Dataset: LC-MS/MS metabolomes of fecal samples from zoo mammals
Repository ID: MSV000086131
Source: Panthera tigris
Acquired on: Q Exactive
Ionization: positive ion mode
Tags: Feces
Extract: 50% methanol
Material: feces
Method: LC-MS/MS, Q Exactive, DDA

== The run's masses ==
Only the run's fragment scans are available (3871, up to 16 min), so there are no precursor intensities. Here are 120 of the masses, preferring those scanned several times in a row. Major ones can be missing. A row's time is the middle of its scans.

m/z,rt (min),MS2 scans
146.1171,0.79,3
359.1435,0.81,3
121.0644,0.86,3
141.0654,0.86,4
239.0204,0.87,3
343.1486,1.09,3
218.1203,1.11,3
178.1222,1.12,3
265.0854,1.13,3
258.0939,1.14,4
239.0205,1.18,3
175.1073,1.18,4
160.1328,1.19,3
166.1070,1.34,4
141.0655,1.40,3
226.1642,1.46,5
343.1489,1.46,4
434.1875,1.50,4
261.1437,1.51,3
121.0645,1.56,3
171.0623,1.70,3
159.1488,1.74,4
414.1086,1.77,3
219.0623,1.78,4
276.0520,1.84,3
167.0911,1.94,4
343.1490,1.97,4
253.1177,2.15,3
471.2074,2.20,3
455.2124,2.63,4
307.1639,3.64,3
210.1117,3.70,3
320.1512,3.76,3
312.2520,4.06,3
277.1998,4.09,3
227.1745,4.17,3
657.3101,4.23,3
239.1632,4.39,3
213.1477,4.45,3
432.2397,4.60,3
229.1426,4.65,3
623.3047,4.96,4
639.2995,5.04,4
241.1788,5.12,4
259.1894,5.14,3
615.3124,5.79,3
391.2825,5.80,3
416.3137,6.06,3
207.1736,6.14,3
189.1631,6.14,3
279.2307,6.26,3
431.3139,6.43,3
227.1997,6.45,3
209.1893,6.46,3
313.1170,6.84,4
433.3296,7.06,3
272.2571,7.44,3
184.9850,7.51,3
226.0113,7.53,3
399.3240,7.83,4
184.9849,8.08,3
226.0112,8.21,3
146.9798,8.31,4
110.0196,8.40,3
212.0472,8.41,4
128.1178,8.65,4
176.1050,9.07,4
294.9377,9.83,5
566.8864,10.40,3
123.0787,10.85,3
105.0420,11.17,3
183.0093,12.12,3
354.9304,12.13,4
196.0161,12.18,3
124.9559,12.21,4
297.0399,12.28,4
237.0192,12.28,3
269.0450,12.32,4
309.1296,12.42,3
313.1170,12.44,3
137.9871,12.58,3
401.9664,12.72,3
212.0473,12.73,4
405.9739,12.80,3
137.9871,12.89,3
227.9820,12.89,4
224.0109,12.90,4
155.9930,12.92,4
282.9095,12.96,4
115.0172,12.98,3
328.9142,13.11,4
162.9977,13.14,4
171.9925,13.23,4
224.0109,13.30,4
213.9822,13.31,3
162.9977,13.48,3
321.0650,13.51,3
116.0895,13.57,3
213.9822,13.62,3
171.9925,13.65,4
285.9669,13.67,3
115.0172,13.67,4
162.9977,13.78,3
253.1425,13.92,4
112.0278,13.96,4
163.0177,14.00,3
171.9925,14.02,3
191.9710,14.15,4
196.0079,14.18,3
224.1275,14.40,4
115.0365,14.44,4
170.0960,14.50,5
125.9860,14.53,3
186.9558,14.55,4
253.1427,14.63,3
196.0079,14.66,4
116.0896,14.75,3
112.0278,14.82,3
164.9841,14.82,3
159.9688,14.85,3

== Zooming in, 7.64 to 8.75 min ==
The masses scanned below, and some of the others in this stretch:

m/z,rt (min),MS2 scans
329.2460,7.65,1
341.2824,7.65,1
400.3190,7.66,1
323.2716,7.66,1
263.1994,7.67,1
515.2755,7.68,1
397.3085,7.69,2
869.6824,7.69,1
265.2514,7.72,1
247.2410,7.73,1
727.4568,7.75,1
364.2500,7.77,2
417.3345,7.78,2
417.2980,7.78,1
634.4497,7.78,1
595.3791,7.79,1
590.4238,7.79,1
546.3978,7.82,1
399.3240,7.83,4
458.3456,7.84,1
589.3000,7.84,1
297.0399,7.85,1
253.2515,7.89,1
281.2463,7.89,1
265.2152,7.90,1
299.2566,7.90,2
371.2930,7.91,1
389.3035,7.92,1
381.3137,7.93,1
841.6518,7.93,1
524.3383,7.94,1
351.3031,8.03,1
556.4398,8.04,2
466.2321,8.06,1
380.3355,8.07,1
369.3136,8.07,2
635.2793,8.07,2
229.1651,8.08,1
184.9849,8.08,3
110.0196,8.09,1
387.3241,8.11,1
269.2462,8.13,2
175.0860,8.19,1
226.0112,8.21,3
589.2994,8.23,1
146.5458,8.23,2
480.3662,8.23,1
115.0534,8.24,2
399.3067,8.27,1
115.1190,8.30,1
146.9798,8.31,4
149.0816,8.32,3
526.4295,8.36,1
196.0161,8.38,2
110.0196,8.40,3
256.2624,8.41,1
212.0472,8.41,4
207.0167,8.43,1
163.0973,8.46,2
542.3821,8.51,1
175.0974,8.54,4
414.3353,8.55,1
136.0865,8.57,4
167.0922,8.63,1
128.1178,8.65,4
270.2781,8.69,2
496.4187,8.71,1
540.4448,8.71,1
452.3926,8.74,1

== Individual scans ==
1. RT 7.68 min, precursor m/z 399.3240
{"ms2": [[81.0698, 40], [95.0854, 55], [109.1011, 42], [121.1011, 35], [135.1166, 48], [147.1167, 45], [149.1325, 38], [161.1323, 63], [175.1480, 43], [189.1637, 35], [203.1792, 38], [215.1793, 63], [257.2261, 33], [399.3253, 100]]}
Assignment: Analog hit: ChenoDeoxyCholic acid | CC(CCC(=O)O)C1CCC2C3C(O)CC4CC(O)CCC4(C)C3CCC12C | [M+H-2H2O]+ | delta +42.0470 | +C3H6. Ion formula C27H43O2+.
Peaks: 399.3253: precursor | 257.2261: C19H29+ (loss of C8H14O2) | 215.1793: C16H23+ (loss of C11H20O2) | 203.1792: C15H23+ (loss of C12H20O2) | 189.1637: C14H21+ | 175.1480: C13H19+ | 161.1323: C12H17+ | 149.1325: C11H17+ | 147.1167: C11H15+ | 135.1166: C10H15+ | 121.1011: C9H13+ | 109.1011: C8H13+ | 95.0854: C7H11+ | 81.0698: C6H9+

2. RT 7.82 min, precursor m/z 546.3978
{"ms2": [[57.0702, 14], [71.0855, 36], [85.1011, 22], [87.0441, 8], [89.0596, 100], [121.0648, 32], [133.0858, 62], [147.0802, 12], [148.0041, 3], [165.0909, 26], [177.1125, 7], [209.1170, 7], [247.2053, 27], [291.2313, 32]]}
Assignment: C29H56NO8+; most likely C29H52O8 as [M+NH4]+. No structure assigned. Estimated probability 0.98. Class: Phenol ethers.
Peaks: 291.2313: C19H31O2+ | 247.2053: C17H27O+ | 209.1170: C12H17O3+ | 165.0909: C10H13O2+ | 147.0802: C10H11O+ | 121.0648: C8H9O+ | 87.0441: C4H7O2+ | 85.1011: C6H13+ | 71.0855: C5H11+ | 57.0702: C4H9+
Possible structures for C29H52O8 [M+NH4]+ (probability): CCCCCCCCCc1ccc(OCCOCCOCCOCCOCCOCCOCCO)cc1 (0.49) | CCCCCCC(C)(C)c1ccc(OCCOCCOCCOCCOCCOCCOCCO)cc1 (0.06) | CCC(C)CCC(CC)c1ccc(OCCOCCOCCOCCOCCOCCOCCO)cc1 (0.05) | CC(C)CCCCCCc1ccc(OCCOCCOCCOCCOCCOCCOCCO)cc1 (0.03) | other (0.37)

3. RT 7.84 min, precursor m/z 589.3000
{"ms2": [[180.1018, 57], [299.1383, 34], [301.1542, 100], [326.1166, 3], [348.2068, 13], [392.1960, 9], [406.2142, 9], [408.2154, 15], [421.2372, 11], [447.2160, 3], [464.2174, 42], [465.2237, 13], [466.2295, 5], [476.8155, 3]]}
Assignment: C33H41N4O6+; most likely C33H40N4O6 as [M+H]+. No structure assigned. Estimated probability 0.91. Class: Tetrapyrroles and derivatives.
Peaks: 464.2174: C26H30N3O5+ (loss of C7H11NO) | 392.1960: C23H26N3O3+ (loss of C10H15NO3) | 348.2068: C22H26N3O+ | 301.1542: C17H21N2O3+ | 299.1383: C17H19N2O3+ | 180.1018: C10H14NO2+

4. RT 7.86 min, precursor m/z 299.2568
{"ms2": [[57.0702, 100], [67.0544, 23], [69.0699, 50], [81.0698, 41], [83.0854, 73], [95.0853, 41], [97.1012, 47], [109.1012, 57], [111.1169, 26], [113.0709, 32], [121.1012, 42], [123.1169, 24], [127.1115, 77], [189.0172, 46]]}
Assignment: Ion formula C18H35O3+; adduct and structure open. Estimated probability 1.00. Class: Fatty Acyls.
Peaks: 127.1115: C8H15O+ (loss of C10H20O2) | 123.1169: C9H15+ (loss of C9H20O3) | 121.1012: C9H13+ | 111.1169: C8H15+ (loss of C10H20O3) | 109.1012: C8H13+ (loss of C10H22O3) | 97.1012: C7H13+ | 95.0853: C7H11+ | 83.0854: C6H11+ | 81.0698: C6H9+ | 69.0699: C5H9+ | 67.0544: C5H7+ | 57.0702: C4H9+

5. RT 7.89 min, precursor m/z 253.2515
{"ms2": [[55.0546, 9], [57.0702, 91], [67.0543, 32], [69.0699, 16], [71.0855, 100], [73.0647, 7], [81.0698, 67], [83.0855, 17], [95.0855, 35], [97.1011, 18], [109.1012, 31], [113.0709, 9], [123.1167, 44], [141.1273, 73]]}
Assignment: Ion formula C17H33O+; adduct and structure open. Estimated probability 1.00. Class: Fatty Acyls.
Peaks: 141.1273: C9H17O+ (loss of C8H16) | 123.1167: C9H15+ (loss of C8H18O) | 109.1012: C8H13+ (loss of C9H20O) | 97.1011: C7H13+ (loss of C10H20O) | 95.0855: C7H11+ (loss of C10H22O) | 83.0855: C6H11+ (loss of C11H22O) | 81.0698: C6H9+ (loss of C11H24O) | 73.0647: C4H9O+ (loss of C13H24) | 71.0855: C5H11+ (loss of C12H22O) | 69.0699: C5H9+ (loss of C12H24O) | 67.0543: C5H7+ (loss of C12H26O) | 57.0702: C4H9+ (loss of C13H24O) | 55.0546: C4H7+ (loss of C13H26O)

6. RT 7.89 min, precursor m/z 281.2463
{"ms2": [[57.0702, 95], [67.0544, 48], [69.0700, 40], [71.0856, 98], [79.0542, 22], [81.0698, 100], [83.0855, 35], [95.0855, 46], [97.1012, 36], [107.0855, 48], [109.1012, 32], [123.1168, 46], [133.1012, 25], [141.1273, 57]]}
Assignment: Ion formula C18H33O2+; adduct and structure open. Estimated probability 1.00. Class: Fatty Acyls.
Peaks: 141.1273: C9H17O+ (loss of C9H16O) | 133.1012: C10H13+ | 123.1168: C9H15+ (loss of C9H18O2) | 109.1012: C8H13+ (loss of C10H20O2) | 107.0855: C8H11+ (loss of C10H22O2) | 97.1012: C7H13+ (loss of C11H20O2) | 95.0855: C7H11+ (loss of C11H22O2) | 83.0855: C6H11+ (loss of C12H22O2) | 81.0698: C6H9+ | 79.0542: C6H7+ | 71.0856: C5H11+ | 69.0700: C5H9+ | 67.0544: C5H7+ | 57.0702: C4H9+

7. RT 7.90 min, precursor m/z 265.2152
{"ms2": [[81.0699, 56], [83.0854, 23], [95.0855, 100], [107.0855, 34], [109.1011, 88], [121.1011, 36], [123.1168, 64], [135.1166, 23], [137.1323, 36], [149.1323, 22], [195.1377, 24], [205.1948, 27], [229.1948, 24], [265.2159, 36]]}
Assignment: Ion formula C17H29O2+; adduct and structure open. Estimated probability 1.00.
Peaks: 265.2159: precursor | 229.1948: C17H25+ (loss of 2 H2O) | 205.1948: C15H25+ (loss of C2H4O2) | 195.1377: C12H19O2+ (loss of C5H10) | 149.1323: C11H17+ (loss of C6H12O2) | 137.1323: C10H17+ (loss of C7H12O2) | 135.1166: C10H15+ (loss of C7H14O2) | 123.1168: C9H15+ (loss of C8H14O2) | 121.1011: C9H13+ (loss of C8H16O2) | 109.1011: C8H13+ (loss of C9H16O2) | 107.0855: C8H11+ (loss of C9H18O2) | 95.0855: C7H11+ (loss of C10H18O2) | 83.0854: C6H11+ (loss of C11H18O2) | 81.0699: C6H9+ (loss of C11H20O2)

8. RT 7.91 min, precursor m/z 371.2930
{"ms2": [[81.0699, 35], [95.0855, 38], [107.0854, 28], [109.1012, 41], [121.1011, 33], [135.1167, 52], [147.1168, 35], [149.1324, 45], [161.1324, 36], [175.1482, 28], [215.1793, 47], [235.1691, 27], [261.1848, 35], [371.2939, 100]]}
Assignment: Ion formula C25H39O2+; adduct and structure open. Estimated probability 1.00. Class: Steroids and steroid derivatives.
Peaks: 371.2939: precursor | 261.1848: C17H25O2+ (loss of C8H14) | 235.1691: C15H23O2+ (loss of C10H16) | 215.1793: C16H23+ (loss of C9H16O2) | 175.1482: C13H19+ (loss of C12H20O2) | 161.1324: C12H17+ | 149.1324: C11H17+ | 147.1168: C11H15+ | 135.1167: C10H15+ | 121.1011: C9H13+ | 109.1012: C8H13+ | 107.0854: C8H11+ | 95.0855: C7H11+ | 81.0699: C6H9+

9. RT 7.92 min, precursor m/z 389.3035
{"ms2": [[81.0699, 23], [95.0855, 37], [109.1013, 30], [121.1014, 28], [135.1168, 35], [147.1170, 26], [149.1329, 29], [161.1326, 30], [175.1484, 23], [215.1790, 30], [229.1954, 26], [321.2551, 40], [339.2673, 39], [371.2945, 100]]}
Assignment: Ion formula C25H41O3+; adduct and structure open. Estimated probability 1.00. Class: Steroids and steroid derivatives.
Peaks: 371.2945: C25H39O2+ (loss of H2O) | 339.2673: C24H35O+ | 229.1954: C17H25+ (loss of C8H16O3) | 215.1790: C16H23+ (loss of C9H18O3) | 175.1484: C13H19+ | 161.1326: C12H17+ | 149.1329: C11H17+ | 147.1170: C11H15+ | 135.1168: C10H15+ | 121.1014: C9H13+ | 109.1013: C8H13+ | 95.0855: C7H11+ | 81.0699: C6H9+
Possible structures for C25H42O4 [M+H-H2O]+ (probability): Methyl Deoxycholate, COC(=O)CCC(C)C1CCC2C3CCC4CC(O)CCC4(C)C3CC(O)C12C (0.23) | COC1CCC2(C)C(CCC3C2CC(O)C2(C)C(C(C)CCC(=O)O)CCC32)C1 (0.03) | other (0.74)

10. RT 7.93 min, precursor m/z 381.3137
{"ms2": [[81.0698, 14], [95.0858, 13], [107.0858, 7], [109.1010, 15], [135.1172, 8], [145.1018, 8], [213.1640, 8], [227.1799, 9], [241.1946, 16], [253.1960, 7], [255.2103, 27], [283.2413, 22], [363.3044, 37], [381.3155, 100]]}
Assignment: Ion formula C27H41O+; adduct and structure open. Estimated probability 0.99. Class: Steroids and steroid derivatives.
Peaks: 381.3155: precursor | 363.3044: C27H39+ (loss of H2O) | 283.2413: C21H31+ (loss of C6H10O) | 255.2103: C19H27+ (loss of C8H14O) | 253.1960: C19H25+ (loss of C8H16O) | 241.1946: C18H25+ (loss of C9H16O) | 227.1799: C17H23+ (loss of C10H18O) | 213.1640: C16H21+ (loss of C11H20O) | 145.1018: C11H13+ | 135.1172: C10H15+ | 109.1010: C8H13+ | 107.0858: C8H11+ | 95.0858: C7H11+ | 81.0698: C6H9+

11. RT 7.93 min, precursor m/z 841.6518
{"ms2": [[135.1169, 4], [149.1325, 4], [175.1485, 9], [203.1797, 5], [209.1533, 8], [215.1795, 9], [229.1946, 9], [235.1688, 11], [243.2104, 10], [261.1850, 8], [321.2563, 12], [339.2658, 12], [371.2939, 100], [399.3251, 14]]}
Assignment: Ion formula probably C52H89O8+. Estimated probability 0.80.
Peaks: 399.3251: C27H43O2+ | 371.2939: C25H39O2+ | 261.1850: C17H25O2+ | 243.2104: C18H27+ | 235.1688: C15H23O2+ | 229.1946: C17H25+ | 215.1795: C16H23+ | 209.1533: C13H21O2+ | 203.1797: C15H23+ | 175.1485: C13H19+ | 149.1325: C11H17+ | 135.1169: C10H15+

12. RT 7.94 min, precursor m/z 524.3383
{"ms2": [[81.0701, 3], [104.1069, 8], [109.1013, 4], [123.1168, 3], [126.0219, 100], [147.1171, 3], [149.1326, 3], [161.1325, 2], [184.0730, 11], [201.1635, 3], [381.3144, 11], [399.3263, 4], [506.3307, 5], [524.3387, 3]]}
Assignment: C29H50NO5S+; most likely C29H49NO5S as [M+H]+. No structure assigned. Estimated probability 0.85.
Peaks: 524.3387: precursor | 506.3307: C29H48NO4S+ (loss of H2O) | 381.3144: C27H41O+ | 126.0219: C2H8NO3S+ | 104.1069: C5H14NO+
Possible structures for C29H49NO5S [M+H]+ (probability): CC(CCCC(C)C1CCC2C3CCC4CC(=O)CCC4(C)C3CCC12C)C(=O)NCCS(=O)(=O)O (in silico) (0.13) | other (0.87)

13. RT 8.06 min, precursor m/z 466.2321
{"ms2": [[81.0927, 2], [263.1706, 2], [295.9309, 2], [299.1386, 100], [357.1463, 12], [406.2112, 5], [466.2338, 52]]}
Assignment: Ion formula probably C26H32N3O5+. Estimated probability 0.88.
Peaks: 466.2338: precursor | 406.2112: C24H28N3O3+ (loss of C2H4O2) | 299.1386: C17H19N2O3+ (loss of C9H13NO2)

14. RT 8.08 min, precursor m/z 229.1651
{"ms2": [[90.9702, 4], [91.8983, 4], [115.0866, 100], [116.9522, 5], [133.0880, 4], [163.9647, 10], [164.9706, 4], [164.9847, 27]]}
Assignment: Ion formula C10H21N4O2+; adduct and structure open. Estimated probability 0.99.
Peaks: 115.0866: C5H11N2O+ (loss of C5H10N2O)

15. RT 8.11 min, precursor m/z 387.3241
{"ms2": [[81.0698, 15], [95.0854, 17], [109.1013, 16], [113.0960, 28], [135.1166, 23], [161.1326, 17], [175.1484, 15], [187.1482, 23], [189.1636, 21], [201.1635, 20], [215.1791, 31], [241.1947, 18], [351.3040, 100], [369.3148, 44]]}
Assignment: Ion formula C26H43O2+; adduct and structure open. Estimated probability 1.00. Class: Steroids and steroid derivatives.
Peaks: 369.3148: C26H41O+ (loss of H2O) | 351.3040: C26H39+ (loss of 2 H2O) | 241.1947: C18H25+ (loss of C8H18O2) | 215.1791: C16H23+ (loss of C10H20O2) | 201.1635: C15H21+ (loss of C11H22O2) | 189.1636: C14H21+ (loss of C12H22O2) | 187.1482: C14H19+ | 175.1484: C13H19+ | 161.1326: C12H17+ | 135.1166: C10H15+ | 113.0960: C7H13O+ | 109.1013: C8H13+ | 95.0854: C7H11+ | 81.0698: C6H9+
Possible structures for C26H42O2 [M+H]+ (probability): CC(=O)CCCC(C)C1CCC2C3CC=C4CC(O)CCC4(C)C3CCC12C (0.08) | CCC(=O)CCC(C)C1CCC2C3CC=C4CC(O)CCC4(C)C3CCC12C (0.06) | other (0.86)

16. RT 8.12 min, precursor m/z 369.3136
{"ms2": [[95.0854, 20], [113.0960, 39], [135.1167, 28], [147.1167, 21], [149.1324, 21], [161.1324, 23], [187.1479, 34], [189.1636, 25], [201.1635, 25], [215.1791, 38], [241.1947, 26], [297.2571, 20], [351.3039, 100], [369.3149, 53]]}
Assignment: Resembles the [M+H-2H2O]+ spectrum of Lithocholic acid (CC(CCC(=O)O)C1CCC2C3CCC4CC(O)CCC4(C)C3CCC12C, m/z 341.2839); the precursor differs by +C2H4. Ion formula C26H41O+. Treat the relationship as a lead only.
Peaks: 369.3149: precursor | 351.3039: C26H39+ (loss of H2O) | 241.1947: C18H25+ (loss of C8H16O) | 215.1791: C16H23+ (loss of C10H18O) | 201.1635: C15H21+ (loss of C11H20O) | 189.1636: C14H21+ (loss of C12H20O) | 187.1479: C14H19+ (loss of C12H22O) | 161.1324: C12H17+ | 149.1324: C11H17+ | 147.1167: C11H15+ | 135.1167: C10H15+ | 113.0960: C7H13O+ | 95.0854: C7H11+

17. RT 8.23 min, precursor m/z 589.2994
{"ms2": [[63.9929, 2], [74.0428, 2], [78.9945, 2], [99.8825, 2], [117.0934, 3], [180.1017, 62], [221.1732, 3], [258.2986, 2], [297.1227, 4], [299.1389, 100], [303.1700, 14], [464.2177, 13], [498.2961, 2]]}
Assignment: C33H41N4O6+; most likely C33H40N4O6 as [M+H]+. No structure assigned. Estimated probability 0.96. Class: Tetrapyrroles and derivatives.
Peaks: 464.2177: C26H30N3O5+ (loss of C7H11NO) | 303.1700: C17H23N2O3+ | 299.1389: C17H19N2O3+ | 180.1017: C10H14NO2+

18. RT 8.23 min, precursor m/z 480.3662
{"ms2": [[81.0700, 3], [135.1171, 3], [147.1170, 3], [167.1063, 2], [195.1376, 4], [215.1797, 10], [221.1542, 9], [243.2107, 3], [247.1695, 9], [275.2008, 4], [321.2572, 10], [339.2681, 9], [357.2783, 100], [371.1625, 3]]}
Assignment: Ion formula probably C28H50NO5+. Much of the strong signal is not assigned to this ion.

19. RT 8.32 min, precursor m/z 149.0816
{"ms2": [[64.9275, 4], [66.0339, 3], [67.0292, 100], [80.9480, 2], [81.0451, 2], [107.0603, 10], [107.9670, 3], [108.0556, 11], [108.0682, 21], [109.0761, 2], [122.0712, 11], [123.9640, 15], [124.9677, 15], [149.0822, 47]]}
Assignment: Ion formula C7H9N4+; adduct and structure open. Estimated probability 1.00.
Peaks: 149.0822: precursor | 122.0712: C6H8N3+ (loss of HCN) | 108.0682: C6H8N2+• | 108.0556: C5H6N3+ (loss of C2H3N) | 107.0603: C6H7N2+ (loss of CH2N2) | 67.0292: C3H3N2+ (loss of C4H6N2)

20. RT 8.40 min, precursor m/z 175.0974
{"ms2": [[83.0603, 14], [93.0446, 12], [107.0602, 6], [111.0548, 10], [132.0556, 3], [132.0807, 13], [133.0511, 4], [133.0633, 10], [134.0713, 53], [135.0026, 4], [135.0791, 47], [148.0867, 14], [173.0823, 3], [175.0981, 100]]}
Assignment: Ion formula C9H11N4+; adduct and structure open. Estimated probability 1.00.
Peaks: 175.0981: precursor | 148.0867: C8H10N3+ (loss of HCN) | 135.0791: C7H9N3+• | 134.0713: C7H8N3+ (loss of C2H3N) | 133.0633: C7H7N3+• | 133.0511: C6H5N4+ (loss of C3H6) | 132.0556: C7H6N3+ (loss of C2H5N) | 107.0602: C6H7N2+ (loss of C3H4N2) | 93.0446: C5H5N2+ (loss of C4H6N2) | 83.0603: C4H7N2+ (loss of C5H4N2)

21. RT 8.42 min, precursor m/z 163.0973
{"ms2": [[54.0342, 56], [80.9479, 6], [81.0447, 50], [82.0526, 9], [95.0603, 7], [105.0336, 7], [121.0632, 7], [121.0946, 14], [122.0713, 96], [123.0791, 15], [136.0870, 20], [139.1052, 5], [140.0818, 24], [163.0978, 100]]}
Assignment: Ion formula C8H11N4+; adduct and structure open. Estimated probability 1.00.
Peaks: 163.0978: precursor | 136.0870: C7H10N3+ (loss of HCN) | 123.0791: C6H9N3+• | 122.0713: C6H8N3+ (loss of C2H3N) | 95.0603: C5H7N2+ (loss of C3H4N2) | 81.0447: C4H5N2+ (loss of C4H6N2) | 54.0342: C3H4N+ (loss of C5H7N3)

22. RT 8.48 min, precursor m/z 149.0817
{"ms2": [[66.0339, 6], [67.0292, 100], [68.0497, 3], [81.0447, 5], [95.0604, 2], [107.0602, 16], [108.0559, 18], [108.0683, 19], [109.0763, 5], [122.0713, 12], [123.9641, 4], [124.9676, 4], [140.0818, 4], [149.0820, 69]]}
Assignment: Ion formula C7H9N4+; adduct and structure open. Estimated probability 1.00.
Peaks: 149.0820: precursor | 122.0713: C6H8N3+ (loss of HCN) | 109.0763: C6H9N2+ (loss of CN2) | 108.0683: C6H8N2+• | 108.0559: C5H6N3+ (loss of C2H3N) | 107.0602: C6H7N2+ (loss of CH2N2) | 81.0447: C4H5N2+ (loss of C3H4N2) | 67.0292: C3H3N2+ (loss of C4H6N2) | 66.0339: C4H4N+ (loss of C3H5N3)

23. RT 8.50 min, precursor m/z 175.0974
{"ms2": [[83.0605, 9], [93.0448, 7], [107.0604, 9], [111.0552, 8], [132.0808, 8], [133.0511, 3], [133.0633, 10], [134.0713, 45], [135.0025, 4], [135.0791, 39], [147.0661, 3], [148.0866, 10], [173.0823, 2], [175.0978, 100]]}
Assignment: Ion formula C9H11N4+; adduct and structure open. Estimated probability 1.00.
Peaks: 175.0978: precursor | 148.0866: C8H10N3+ (loss of HCN) | 147.0661: C7H7N4+ (loss of C2H4) | 135.0791: C7H9N3+• | 134.0713: C7H8N3+ (loss of C2H3N) | 133.0633: C7H7N3+• | 133.0511: C6H5N4+ (loss of C3H6) | 107.0604: C6H7N2+ (loss of C3H4N2) | 93.0448: C5H5N2+ (loss of C4H6N2) | 83.0605: C4H7N2+ (loss of C5H4N2)

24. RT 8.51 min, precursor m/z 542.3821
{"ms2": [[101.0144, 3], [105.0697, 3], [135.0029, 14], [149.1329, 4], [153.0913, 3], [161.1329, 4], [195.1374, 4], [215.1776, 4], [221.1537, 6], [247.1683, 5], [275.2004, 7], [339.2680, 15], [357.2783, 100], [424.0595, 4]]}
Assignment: Ranked ion formulas (unconfirmed): C33H52NO5+, score 0.89. Under C33H52NO5+: assigned product ions: 357.2783 C24H37O2+, 339.2680 C24H35O+, 275.2004 C18H27O2+, 247.1683 C16H23O2+, 221.1537 C14H21O2+. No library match.

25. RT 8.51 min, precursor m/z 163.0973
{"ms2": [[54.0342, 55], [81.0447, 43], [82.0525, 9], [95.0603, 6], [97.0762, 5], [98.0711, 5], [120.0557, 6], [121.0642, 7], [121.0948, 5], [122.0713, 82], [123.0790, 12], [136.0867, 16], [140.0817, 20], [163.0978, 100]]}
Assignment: Ion formula C8H11N4+; adduct and structure open. Estimated probability 1.00.
Peaks: 163.0978: precursor | 136.0867: C7H10N3+ (loss of HCN) | 123.0790: C6H9N3+• | 122.0713: C6H8N3+ (loss of C2H3N) | 120.0557: C6H6N3+ (loss of C2H5N) | 98.0711: C4H8N3+ (loss of C4H3N) | 97.0762: C5H9N2+ (loss of C3H2N2) | 95.0603: C5H7N2+ (loss of C3H4N2) | 81.0447: C4H5N2+ (loss of C4H6N2) | 54.0342: C3H4N+ (loss of C5H7N3)

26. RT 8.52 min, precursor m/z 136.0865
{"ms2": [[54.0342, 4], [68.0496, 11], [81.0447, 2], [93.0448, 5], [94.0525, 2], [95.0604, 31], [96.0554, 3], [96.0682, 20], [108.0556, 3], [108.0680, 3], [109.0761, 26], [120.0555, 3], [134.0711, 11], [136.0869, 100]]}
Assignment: Ion formula C7H10N3+; adduct and structure open. Estimated probability 1.00.
Peaks: 136.0869: precursor | 120.0555: C6H6N3+ (loss of CH4) | 109.0761: C6H9N2+ (loss of HCN) | 108.0556: C5H6N3+ (loss of C2H4) | 96.0554: C4H6N3+ (loss of C3H4) | 95.0604: C5H7N2+ (loss of C2H3N) | 93.0448: C5H5N2+ (loss of C2H5N) | 81.0447: C4H5N2+ (loss of C3H5N) | 68.0496: C4H6N+ (loss of C3H4N2) | 54.0342: C3H4N+ (loss of C4H6N2)

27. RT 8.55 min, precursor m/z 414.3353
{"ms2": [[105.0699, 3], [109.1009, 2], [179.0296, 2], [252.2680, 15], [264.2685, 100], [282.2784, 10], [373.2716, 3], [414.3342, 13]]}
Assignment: Ion formula C27H44NO2+; adduct and structure open. Estimated probability 0.98.
Peaks: 414.3342: precursor | 282.2784: C18H36NO+ (loss of C9H8O) | 264.2685: C18H34N+ (loss of C9H10O2) | 252.2680: C17H34N+ (loss of C10H10O2)

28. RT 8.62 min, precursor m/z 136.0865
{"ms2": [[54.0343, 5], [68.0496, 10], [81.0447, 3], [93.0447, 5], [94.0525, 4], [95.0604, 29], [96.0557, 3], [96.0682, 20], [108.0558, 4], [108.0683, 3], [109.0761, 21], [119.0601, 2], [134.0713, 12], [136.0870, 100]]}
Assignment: Ion formula C7H10N3+; adduct and structure open. Estimated probability 1.00.
Peaks: 136.0870: precursor | 119.0601: C7H7N2+ (loss of NH3) | 109.0761: C6H9N2+ (loss of HCN) | 108.0683: C6H8N2+• | 108.0558: C5H6N3+ (loss of C2H4) | 96.0557: C4H6N3+ (loss of C3H4) | 95.0604: C5H7N2+ (loss of C2H3N) | 94.0525: C5H6N2+• | 93.0447: C5H5N2+ (loss of C2H5N) | 81.0447: C4H5N2+ (loss of C3H5N) | 68.0496: C4H6N+ (loss of C3H4N2) | 54.0343: C3H4N+ (loss of C4H6N2)

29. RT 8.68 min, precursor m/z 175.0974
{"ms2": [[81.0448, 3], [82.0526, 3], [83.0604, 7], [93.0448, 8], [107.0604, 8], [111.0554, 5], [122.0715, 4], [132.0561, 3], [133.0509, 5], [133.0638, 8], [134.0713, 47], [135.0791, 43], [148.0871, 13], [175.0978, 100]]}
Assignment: Ion formula C9H11N4+; adduct and structure open. Estimated probability 1.00.
Peaks: 175.0978: precursor | 148.0871: C8H10N3+ (loss of HCN) | 135.0791: C7H9N3+• | 134.0713: C7H8N3+ (loss of C2H3N) | 133.0638: C7H7N3+• | 133.0509: C6H5N4+ (loss of C3H6) | 132.0561: C7H6N3+ (loss of C2H5N) | 122.0715: C6H8N3+ (loss of C3H3N) | 107.0604: C6H7N2+ (loss of C3H4N2) | 93.0448: C5H5N2+ (loss of C4H6N2) | 83.0604: C4H7N2+ (loss of C5H4N2) | 81.0448: C4H5N2+ (loss of C5H6N2)

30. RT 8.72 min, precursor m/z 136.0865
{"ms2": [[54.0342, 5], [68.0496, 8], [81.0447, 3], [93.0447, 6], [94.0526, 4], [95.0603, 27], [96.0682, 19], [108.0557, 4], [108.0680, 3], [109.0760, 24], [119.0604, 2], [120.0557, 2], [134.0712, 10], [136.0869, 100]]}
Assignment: Ion formula C7H10N3+; adduct and structure open. Estimated probability 1.00.
Peaks: 136.0869: precursor | 120.0557: C6H6N3+ (loss of CH4) | 119.0604: C7H7N2+ (loss of NH3) | 109.0760: C6H9N2+ (loss of HCN) | 108.0557: C5H6N3+ (loss of C2H4) | 95.0603: C5H7N2+ (loss of C2H3N) | 94.0526: C5H6N2+• | 93.0447: C5H5N2+ (loss of C2H5N) | 81.0447: C4H5N2+ (loss of C3H5N) | 68.0496: C4H6N+ (loss of C3H4N2) | 54.0342: C3H4N+ (loss of C4H6N2)

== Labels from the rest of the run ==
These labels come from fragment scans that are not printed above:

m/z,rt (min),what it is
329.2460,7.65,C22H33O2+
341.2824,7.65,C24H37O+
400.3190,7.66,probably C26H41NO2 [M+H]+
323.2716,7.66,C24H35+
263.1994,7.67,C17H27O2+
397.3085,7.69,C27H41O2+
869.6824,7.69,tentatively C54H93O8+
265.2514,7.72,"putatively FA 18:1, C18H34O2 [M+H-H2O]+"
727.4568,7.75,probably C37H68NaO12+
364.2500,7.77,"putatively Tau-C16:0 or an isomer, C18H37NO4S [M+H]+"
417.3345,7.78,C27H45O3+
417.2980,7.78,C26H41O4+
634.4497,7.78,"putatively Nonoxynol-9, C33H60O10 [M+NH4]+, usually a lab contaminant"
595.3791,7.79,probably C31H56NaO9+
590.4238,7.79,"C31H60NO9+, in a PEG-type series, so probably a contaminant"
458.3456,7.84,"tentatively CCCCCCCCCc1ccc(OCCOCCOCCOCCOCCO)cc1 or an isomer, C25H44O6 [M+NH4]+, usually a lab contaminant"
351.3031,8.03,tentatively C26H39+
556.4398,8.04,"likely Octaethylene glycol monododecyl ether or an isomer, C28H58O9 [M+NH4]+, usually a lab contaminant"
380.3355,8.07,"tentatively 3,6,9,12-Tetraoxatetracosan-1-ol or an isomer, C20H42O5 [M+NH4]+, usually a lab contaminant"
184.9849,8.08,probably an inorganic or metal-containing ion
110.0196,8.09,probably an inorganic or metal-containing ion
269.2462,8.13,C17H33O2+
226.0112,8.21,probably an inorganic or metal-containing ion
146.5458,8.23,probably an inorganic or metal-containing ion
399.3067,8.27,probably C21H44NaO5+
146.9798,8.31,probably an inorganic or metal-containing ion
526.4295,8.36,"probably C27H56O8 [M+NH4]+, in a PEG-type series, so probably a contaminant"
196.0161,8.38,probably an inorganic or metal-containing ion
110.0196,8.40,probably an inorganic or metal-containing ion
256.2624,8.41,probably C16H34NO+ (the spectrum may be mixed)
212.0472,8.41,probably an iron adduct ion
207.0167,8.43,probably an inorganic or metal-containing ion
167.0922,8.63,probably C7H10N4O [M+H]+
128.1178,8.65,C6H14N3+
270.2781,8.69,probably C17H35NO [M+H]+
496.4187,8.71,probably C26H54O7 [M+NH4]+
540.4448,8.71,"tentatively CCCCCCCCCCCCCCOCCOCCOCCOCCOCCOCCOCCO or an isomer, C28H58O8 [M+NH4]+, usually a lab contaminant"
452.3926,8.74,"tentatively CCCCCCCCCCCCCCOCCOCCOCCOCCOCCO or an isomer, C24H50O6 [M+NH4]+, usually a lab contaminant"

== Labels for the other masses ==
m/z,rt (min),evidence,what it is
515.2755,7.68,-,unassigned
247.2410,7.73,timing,probably [M+H-2H2O]+ of the molecule that gives 265.2514 (putatively FA 18:1)
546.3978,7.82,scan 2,"probably C29H52O8 [M+NH4]+, in a PEG-type series, so probably a contaminant"
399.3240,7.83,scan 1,C27H43O2+
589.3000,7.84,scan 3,probably C33H40N4O6 [M+H]+
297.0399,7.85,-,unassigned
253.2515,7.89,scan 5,C17H33O+
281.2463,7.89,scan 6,C18H33O2+
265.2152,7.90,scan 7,C17H29O2+
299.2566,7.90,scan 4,C18H35O3+
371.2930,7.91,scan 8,C25H39O2+
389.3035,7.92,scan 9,C25H41O3+
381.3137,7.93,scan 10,C27H41O+
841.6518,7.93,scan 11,tentatively C52H89O8+
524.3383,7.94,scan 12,probably C29H49NO5S [M+H]+
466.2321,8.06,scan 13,tentatively C26H32N3O5+
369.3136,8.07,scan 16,C26H41O+
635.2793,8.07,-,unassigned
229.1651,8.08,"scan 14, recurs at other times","C10H21N4O2+ (perhaps background, or a peak's tail)"
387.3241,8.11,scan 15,C26H43O2+
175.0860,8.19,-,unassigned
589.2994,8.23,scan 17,probably C33H40N4O6 [M+H]+
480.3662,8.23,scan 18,tentatively C28H50NO5+ (the spectrum may be mixed)
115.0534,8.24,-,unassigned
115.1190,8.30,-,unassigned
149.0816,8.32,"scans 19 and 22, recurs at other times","C7H9N4+ (perhaps background, or a peak's tail)"
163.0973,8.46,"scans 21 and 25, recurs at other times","C8H11N4+ (perhaps background, or a peak's tail)"
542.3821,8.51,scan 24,unassigned
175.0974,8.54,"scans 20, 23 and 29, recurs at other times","C9H11N4+ (perhaps background, or a peak's tail)"
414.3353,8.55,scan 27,C27H44NO2+
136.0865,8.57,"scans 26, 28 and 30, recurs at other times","C7H10N3+ (perhaps background, or a peak's tail)"

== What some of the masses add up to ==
- At 7.72 min, 2 masses probably come from one molecule, putatively FA 18:1 (C18H34O2): 265.2514 [M+H-H2O]+ and 247.2410 [M+H-2H2O]+.